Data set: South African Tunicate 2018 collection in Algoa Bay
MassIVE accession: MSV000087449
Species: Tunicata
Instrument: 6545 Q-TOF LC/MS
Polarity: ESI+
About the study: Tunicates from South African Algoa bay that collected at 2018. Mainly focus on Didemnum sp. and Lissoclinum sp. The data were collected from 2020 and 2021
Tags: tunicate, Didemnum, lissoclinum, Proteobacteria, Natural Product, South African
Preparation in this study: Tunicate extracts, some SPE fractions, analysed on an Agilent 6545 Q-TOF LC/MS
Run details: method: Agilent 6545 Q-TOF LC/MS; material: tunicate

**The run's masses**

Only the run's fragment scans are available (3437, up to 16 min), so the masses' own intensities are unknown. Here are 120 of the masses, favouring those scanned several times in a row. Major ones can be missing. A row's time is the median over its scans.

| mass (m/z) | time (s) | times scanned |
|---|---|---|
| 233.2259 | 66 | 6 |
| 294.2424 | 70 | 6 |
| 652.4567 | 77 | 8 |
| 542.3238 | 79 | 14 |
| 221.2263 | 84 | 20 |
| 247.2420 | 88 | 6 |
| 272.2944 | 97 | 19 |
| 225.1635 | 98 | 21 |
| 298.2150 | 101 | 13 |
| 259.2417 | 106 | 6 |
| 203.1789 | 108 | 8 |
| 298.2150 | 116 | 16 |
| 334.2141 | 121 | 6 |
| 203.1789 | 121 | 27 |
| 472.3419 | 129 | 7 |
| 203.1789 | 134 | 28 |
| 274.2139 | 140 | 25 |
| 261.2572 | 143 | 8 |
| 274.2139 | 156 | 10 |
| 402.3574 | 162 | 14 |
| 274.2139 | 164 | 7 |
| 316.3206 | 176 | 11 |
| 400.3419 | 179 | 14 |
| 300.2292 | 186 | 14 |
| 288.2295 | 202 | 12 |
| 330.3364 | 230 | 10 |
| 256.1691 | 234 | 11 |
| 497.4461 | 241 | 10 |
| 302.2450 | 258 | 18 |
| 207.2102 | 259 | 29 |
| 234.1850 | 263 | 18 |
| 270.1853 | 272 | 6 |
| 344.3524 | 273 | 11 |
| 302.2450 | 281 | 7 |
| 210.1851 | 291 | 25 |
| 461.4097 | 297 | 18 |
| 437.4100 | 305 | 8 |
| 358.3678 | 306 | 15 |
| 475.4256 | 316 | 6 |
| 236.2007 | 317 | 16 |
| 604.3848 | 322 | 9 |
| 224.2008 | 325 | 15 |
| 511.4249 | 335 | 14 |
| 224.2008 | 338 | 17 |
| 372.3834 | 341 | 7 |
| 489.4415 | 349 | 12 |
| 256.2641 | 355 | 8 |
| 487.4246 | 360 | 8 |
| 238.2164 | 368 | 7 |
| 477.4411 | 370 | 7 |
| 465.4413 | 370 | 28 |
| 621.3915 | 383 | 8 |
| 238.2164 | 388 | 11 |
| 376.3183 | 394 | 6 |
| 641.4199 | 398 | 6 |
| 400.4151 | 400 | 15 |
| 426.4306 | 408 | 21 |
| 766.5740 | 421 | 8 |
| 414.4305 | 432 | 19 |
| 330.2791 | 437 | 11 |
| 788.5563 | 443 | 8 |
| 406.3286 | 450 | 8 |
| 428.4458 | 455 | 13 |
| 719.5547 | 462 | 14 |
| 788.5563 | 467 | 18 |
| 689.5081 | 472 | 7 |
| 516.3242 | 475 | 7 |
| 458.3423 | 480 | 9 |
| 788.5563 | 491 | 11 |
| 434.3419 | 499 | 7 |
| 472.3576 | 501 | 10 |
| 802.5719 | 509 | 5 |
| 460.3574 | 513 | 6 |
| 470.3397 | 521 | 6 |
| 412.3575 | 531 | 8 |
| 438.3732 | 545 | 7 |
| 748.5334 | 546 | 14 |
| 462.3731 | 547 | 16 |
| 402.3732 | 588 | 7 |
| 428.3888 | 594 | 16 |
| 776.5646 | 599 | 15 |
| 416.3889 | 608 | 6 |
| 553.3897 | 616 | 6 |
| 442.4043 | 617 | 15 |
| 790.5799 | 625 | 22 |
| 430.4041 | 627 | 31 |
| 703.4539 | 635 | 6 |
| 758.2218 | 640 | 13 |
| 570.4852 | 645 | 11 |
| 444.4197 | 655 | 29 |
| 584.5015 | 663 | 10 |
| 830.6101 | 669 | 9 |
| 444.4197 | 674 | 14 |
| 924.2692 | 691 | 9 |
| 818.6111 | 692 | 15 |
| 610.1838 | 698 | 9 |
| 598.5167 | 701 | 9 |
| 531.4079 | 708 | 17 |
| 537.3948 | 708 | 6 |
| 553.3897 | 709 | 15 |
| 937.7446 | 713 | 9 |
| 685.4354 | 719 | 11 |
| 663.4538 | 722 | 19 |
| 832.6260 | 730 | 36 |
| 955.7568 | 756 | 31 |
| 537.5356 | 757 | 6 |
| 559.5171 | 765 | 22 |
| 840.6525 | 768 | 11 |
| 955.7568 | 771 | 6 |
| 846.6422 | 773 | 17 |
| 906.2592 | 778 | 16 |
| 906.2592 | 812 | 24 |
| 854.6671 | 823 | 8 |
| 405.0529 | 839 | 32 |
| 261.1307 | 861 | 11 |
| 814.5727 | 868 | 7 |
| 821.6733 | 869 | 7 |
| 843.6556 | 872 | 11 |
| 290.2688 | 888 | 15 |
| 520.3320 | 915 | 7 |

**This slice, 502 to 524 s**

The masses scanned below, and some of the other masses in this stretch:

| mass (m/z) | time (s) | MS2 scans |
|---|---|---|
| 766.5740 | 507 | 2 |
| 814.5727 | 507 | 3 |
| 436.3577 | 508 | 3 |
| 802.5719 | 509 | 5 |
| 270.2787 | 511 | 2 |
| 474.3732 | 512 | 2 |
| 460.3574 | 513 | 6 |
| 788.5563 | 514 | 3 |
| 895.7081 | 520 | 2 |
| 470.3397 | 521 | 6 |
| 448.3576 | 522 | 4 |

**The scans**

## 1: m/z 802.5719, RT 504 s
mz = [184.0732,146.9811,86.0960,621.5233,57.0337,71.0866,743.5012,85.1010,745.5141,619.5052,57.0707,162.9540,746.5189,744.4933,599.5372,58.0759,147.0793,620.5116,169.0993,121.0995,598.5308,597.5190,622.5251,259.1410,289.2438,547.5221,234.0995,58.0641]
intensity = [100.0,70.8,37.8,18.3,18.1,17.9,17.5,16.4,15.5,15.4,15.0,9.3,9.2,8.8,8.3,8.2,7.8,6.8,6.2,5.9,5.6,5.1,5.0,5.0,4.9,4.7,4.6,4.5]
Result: The ion is C45H82NNaO7P+. Class: Glycerophospholipids. This ion alone may not settle the call.
Peak assignments: m/z 57.0337 C3H5O+; m/z 57.0707 C4H9+; m/z 58.0641 C3H8N+; m/z 85.1010 C6H13+; m/z 86.0960 C5H12N+; m/z 146.9811 C2H5NaO4P+; m/z 597.5190 C38H70NaO3+; m/z 620.5116 C36H72NNaO3P+; m/z 743.5012 C42H73NaO7P+; m/z 744.4933 C41H72NNaO7P+; m/z 745.5141 C42H75NaO7P+

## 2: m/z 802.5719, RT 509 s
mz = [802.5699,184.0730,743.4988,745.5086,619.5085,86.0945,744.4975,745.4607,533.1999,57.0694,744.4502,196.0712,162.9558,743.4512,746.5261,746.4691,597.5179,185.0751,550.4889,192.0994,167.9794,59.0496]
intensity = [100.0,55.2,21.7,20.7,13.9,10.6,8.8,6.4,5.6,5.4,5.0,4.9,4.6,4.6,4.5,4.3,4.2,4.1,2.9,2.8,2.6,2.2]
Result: The ion is C45H82NNaO7P+. Class: Glycerophospholipids. This ion alone may not settle the call.
Peak assignments: m/z 57.0694 C4H9+; m/z 59.0496 C3H7O+; m/z 192.0994 C9H15NNaO2+; m/z 743.4988 C42H73NaO7P+; m/z 744.4975 C41H72NNaO7P+; m/z 802.5699 C45H82NNaO7P+ (precursor)

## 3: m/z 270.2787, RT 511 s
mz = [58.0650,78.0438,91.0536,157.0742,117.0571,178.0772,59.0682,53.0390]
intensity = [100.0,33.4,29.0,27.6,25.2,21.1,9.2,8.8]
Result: The ion is C17H36NO+. A better scan would help confirm this.

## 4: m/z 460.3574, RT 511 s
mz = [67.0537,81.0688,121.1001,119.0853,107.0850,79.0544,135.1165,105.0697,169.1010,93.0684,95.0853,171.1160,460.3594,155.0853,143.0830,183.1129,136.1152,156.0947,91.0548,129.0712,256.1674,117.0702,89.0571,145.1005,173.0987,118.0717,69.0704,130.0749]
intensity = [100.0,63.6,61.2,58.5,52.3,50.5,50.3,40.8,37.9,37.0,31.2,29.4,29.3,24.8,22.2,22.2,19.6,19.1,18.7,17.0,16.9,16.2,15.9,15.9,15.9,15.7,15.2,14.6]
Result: By mass alone: 171.1160 C13H15+, 169.1010 C13H13+, 155.0853 C12H11+, 145.1005 C11H13+, 135.1165 C10H15+, 119.0853 C9H11+, 117.0702 C9H9+, 107.0850 C8H11+, 105.0697 C8H9+, 95.0853 C7H11+, 91.0548 C7H7+, 79.0544 C6H7+, 69.0704 C5H9+, 67.0537 C5H7+. Commonly read as 91.0548 (benzyl or tropylium), though other structures fit.

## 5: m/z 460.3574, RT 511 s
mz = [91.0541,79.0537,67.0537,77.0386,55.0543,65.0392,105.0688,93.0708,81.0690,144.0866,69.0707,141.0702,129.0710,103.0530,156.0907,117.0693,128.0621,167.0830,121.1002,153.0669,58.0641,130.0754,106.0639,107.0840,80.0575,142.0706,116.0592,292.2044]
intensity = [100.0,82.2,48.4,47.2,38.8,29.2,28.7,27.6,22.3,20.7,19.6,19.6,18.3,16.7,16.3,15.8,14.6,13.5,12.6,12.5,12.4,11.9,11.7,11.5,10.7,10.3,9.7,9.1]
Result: By mass alone: 141.0702 C11H9+, 121.1002 C9H13+, 117.0693 C9H9+, 91.0541 C7H7+, 81.0690 C6H9+, 79.0537 C6H7+, 77.0386 C6H5+, 69.0707 C5H9+, 67.0537 C5H7+, 65.0392 C5H5+, 55.0543 C4H7+. Commonly read as 91.0541 (benzyl or tropylium), though other structures fit.

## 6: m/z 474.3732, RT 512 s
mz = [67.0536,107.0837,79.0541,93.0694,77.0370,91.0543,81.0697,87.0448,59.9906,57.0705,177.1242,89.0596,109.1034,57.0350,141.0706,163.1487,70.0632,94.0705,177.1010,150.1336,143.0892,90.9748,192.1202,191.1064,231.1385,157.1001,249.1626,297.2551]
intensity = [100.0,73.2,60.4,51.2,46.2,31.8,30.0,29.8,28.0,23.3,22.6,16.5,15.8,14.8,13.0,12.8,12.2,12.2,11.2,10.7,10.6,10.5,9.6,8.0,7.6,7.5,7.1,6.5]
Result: By mass alone: 163.1487 C12H19+, 141.0706 C11H9+, 93.0694 C7H9+, 91.0543 C7H7+, 89.0596 C4H9O2+, 87.0448 C4H7O2+, 81.0697 C6H9+, 79.0541 C6H7+, 67.0536 C5H7+, 57.0705 C4H9+. Commonly read as 91.0543 (benzyl or tropylium), 89.0596 (polyethylene glycol unit), though other structures fit.

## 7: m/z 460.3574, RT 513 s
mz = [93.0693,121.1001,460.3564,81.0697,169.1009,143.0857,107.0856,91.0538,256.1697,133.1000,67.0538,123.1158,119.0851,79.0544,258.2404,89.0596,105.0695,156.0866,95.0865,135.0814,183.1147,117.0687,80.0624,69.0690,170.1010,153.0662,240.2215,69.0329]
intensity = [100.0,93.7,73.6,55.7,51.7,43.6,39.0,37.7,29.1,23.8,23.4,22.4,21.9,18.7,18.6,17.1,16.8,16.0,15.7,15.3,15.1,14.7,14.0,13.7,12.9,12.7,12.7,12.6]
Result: By mass alone: 169.1009 C13H13+, 143.0857 C11H11+, 119.0851 C9H11+, 107.0856 C8H11+, 105.0695 C8H9+, 93.0693 C7H9+, 91.0538 C7H7+, 89.0596 C4H9O2+, 81.0697 C6H9+, 79.0544 C6H7+, 69.0690 C5H9+, 67.0538 C5H7+. Commonly read as 91.0538 (benzyl or tropylium), 89.0596 (polyethylene glycol unit), though other structures fit.

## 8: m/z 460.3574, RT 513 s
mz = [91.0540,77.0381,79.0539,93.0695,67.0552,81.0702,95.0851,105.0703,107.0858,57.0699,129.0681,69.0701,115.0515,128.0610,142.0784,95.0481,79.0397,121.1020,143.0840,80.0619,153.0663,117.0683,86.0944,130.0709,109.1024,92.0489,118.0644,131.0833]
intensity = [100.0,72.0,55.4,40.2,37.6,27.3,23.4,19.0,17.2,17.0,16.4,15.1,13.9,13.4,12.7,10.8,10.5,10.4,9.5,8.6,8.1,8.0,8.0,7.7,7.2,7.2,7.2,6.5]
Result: By mass alone: 121.1020 C9H13+, 118.0644 C8H8N+, 107.0858 C8H11+, 105.0703 C8H9+, 95.0851 C7H11+, 93.0695 C7H9+, 92.0489 C6H6N+, 91.0540 C7H7+, 81.0702 C6H9+, 79.0539 C6H7+, 79.0397 C2H7O3+, 77.0381 C6H5+, 69.0701 C5H9+, 57.0699 C4H9+. Commonly read as 91.0540 (benzyl or tropylium), though other structures fit.

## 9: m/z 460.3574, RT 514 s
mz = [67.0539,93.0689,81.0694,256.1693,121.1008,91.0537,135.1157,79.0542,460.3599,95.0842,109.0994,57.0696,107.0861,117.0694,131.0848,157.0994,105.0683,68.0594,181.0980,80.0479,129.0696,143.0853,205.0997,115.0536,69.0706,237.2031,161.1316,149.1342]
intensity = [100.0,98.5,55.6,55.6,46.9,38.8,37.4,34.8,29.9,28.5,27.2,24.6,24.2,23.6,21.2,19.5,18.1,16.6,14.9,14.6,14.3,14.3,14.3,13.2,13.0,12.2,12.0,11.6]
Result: Tentative composition C32H46NO+.
Peak assignments: m/z 57.0696 C4H9+; m/z 67.0539 C5H7+; m/z 69.0706 C5H9+; m/z 79.0542 C6H7+; m/z 81.0694 C6H9+; m/z 91.0537 C7H7+; m/z 93.0689 C7H9+; m/z 107.0861 C8H11+; m/z 115.0536 C9H7+; m/z 117.0694 C9H9+; m/z 121.1008 C9H13+; m/z 129.0696 C10H9+; m/z 131.0848 C10H11+; m/z 143.0853 C11H11+; m/z 161.1316 C12H17+; m/z 256.1693 C17H22NO+; m/z 460.3599 C32H46NO+ (precursor)

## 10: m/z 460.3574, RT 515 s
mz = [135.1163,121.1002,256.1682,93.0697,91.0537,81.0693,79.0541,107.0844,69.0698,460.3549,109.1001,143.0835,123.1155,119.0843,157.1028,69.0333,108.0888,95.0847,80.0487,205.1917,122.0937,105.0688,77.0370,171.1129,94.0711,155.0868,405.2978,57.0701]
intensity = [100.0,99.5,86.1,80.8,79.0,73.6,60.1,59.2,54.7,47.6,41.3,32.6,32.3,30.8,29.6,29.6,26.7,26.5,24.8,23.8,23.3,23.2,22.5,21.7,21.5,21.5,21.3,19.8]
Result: Formula candidates: C32H46NO+, score 0.70. If C32H46NO+: fragment formulas: 256.1682 C17H22NO+, 135.1163 C10H15+, 121.1002 C9H13+, 95.0847 C7H11+, 93.0697 C7H9+, 91.0537 C7H7+, 81.0693 C6H9+, 80.0487 C5H6N+, 79.0541 C6H7+, 69.0698 C5H9+, 69.0333 C4H5O+, 57.0701 C4H9+.

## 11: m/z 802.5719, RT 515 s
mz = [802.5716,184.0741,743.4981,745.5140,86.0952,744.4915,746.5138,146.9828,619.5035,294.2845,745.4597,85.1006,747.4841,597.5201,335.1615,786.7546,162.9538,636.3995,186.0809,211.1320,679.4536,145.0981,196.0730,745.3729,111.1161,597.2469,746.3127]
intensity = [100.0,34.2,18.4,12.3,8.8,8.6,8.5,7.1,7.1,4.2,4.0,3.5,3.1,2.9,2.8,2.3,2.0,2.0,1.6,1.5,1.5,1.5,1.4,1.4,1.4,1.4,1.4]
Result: The ion is C45H82NNaO7P+. Class: Glycerophospholipids. This ion alone may not settle the call.
Peak assignments: m/z 85.1006 C6H13+; m/z 111.1161 C8H15+; m/z 211.1320 C12H19O3+; m/z 597.5201 C38H70NaO3+; m/z 743.4981 C42H73NaO7P+; m/z 744.4915 C41H72NNaO7P+; m/z 745.5140 C42H75NaO7P+; m/z 802.5716 C45H82NNaO7P+ (precursor)

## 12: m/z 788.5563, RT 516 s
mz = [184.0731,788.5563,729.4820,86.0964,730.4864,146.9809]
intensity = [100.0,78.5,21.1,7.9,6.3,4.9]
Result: The ion is C44H80NNaO7P+. Class: Glycerophospholipids.
Peak assignments: m/z 86.0964 C5H12N+; m/z 146.9809 C2H5NaO4P+; m/z 729.4820 C41H71NaO7P+; m/z 788.5563 C44H80NNaO7P+ (precursor)

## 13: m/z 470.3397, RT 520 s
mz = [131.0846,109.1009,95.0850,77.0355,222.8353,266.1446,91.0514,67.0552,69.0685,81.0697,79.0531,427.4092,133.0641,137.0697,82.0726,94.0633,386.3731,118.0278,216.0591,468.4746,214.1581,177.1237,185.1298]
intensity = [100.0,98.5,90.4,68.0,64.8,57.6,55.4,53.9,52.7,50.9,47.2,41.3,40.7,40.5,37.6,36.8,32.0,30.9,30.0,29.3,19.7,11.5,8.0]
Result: By mass alone: 131.0846 C10H11+, 109.1009 C8H13+, 95.0850 C7H11+, 81.0697 C6H9+.

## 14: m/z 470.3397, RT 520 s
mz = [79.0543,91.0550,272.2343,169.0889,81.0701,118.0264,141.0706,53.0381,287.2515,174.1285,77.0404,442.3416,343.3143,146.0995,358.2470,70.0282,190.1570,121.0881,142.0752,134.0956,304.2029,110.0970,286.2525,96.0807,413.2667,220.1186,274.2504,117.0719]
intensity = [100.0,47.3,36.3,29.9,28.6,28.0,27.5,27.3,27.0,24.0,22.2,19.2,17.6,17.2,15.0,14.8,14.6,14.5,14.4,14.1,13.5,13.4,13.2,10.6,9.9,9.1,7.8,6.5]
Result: By mass alone: 174.1285 C12H16N+, 141.0706 C11H9+, 134.0956 C9H12N+, 110.0970 C7H12N+, 96.0807 C6H10N+, 91.0550 C7H7+, 81.0701 C6H9+, 79.0543 C6H7+, 70.0282 C3H4NO+, 53.0381 C4H5+. Commonly read as 91.0550 (benzyl or tropylium), though other structures fit.

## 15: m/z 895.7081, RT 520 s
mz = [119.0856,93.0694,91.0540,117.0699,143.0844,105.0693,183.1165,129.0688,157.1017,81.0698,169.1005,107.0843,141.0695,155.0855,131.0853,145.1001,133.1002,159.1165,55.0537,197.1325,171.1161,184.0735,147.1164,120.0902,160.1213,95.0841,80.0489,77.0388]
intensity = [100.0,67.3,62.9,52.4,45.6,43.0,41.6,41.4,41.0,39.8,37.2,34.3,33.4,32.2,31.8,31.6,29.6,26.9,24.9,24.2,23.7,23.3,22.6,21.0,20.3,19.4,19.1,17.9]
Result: By mass alone: 171.1161 C13H15+, 169.1005 C13H13+, 159.1165 C12H15+, 157.1017 C12H13+, 155.0855 C12H11+, 147.1164 C11H15+, 141.0695 C11H9+, 133.1002 C10H13+, 131.0853 C10H11+, 119.0856 C9H11+, 117.0699 C9H9+, 105.0693 C8H9+, 93.0694 C7H9+, 91.0540 C7H7+, 81.0698 C6H9+, 80.0489 C5H6N+, 77.0388 C6H5+, 55.0537 C4H7+. Commonly read as 91.0540 (benzyl or tropylium), though other structures fit.

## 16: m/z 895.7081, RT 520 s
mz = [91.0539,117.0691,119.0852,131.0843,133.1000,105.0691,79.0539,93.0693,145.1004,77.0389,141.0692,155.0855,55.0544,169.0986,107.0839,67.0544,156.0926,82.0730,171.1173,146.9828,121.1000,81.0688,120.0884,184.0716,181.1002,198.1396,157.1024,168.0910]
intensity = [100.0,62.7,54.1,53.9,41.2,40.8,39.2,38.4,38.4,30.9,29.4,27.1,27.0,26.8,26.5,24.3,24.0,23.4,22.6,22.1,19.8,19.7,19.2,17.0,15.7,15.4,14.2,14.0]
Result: By mass alone: 171.1173 C13H15+, 155.0855 C12H11+, 145.1004 C11H13+, 141.0692 C11H9+, 119.0852 C9H11+, 117.0691 C9H9+, 105.0691 C8H9+, 93.0693 C7H9+, 91.0539 C7H7+, 79.0539 C6H7+, 77.0389 C6H5+, 67.0544 C5H7+, 55.0544 C4H7+. Commonly read as 91.0539 (benzyl or tropylium), though other structures fit.

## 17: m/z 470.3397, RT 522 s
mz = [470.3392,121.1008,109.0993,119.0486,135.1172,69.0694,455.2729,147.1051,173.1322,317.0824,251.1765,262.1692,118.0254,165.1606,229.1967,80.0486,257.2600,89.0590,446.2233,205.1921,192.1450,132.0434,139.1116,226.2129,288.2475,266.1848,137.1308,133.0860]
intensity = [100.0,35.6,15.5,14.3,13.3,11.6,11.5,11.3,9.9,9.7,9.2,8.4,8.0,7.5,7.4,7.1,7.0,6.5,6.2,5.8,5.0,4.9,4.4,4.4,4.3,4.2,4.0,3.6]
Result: By mass alone: 173.1322 C13H17+, 135.1172 C10H15+, 133.0860 C6H13O3+, 121.1008 C9H13+, 89.0590 C4H9O2+, 80.0486 C5H6N+, 69.0694 C5H9+. Commonly read as 89.0590 (polyethylene glycol unit), though other structures fit.

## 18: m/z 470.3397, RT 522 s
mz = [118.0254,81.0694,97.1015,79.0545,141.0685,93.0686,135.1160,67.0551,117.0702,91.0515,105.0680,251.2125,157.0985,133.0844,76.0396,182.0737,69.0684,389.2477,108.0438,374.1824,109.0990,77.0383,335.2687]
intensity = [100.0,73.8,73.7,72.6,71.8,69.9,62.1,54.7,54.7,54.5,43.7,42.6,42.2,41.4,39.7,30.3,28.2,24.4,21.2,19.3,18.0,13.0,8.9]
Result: By mass alone: 135.1160 C10H15+, 117.0702 C9H9+, 97.1015 C7H13+, 81.0694 C6H9+, 79.0545 C6H7+, 77.0383 C6H5+, 76.0396 C2H6NO2+.

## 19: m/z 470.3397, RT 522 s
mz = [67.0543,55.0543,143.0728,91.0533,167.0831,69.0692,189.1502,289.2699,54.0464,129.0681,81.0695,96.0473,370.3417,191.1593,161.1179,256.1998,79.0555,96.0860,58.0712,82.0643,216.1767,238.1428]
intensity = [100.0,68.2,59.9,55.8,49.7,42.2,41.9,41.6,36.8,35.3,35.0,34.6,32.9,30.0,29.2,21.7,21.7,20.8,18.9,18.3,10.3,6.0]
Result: By mass alone: 161.1179 C8H17O3+, 91.0533 C7H7+, 82.0643 C5H8N+, 81.0695 C6H9+, 69.0692 C5H9+, 67.0543 C5H7+, 55.0543 C4H7+. Commonly read as 91.0533 (benzyl or tropylium), though other structures fit.

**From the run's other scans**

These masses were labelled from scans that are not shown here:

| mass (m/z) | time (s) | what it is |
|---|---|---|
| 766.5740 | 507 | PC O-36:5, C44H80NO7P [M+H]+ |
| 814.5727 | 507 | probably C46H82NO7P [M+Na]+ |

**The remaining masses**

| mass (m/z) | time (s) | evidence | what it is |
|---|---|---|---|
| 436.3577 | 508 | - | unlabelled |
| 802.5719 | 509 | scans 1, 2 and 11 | probably C45H82NNaO7P+ |
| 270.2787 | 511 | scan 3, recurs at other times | probably C17H36NO+ (perhaps background, or a peak's tail) |
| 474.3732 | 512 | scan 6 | unlabelled |
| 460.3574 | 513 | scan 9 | tentatively C32H46NO+ |
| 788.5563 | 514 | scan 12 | C44H80NNaO7P+ |
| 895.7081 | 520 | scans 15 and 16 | unlabelled |
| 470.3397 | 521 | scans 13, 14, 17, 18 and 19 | unlabelled |
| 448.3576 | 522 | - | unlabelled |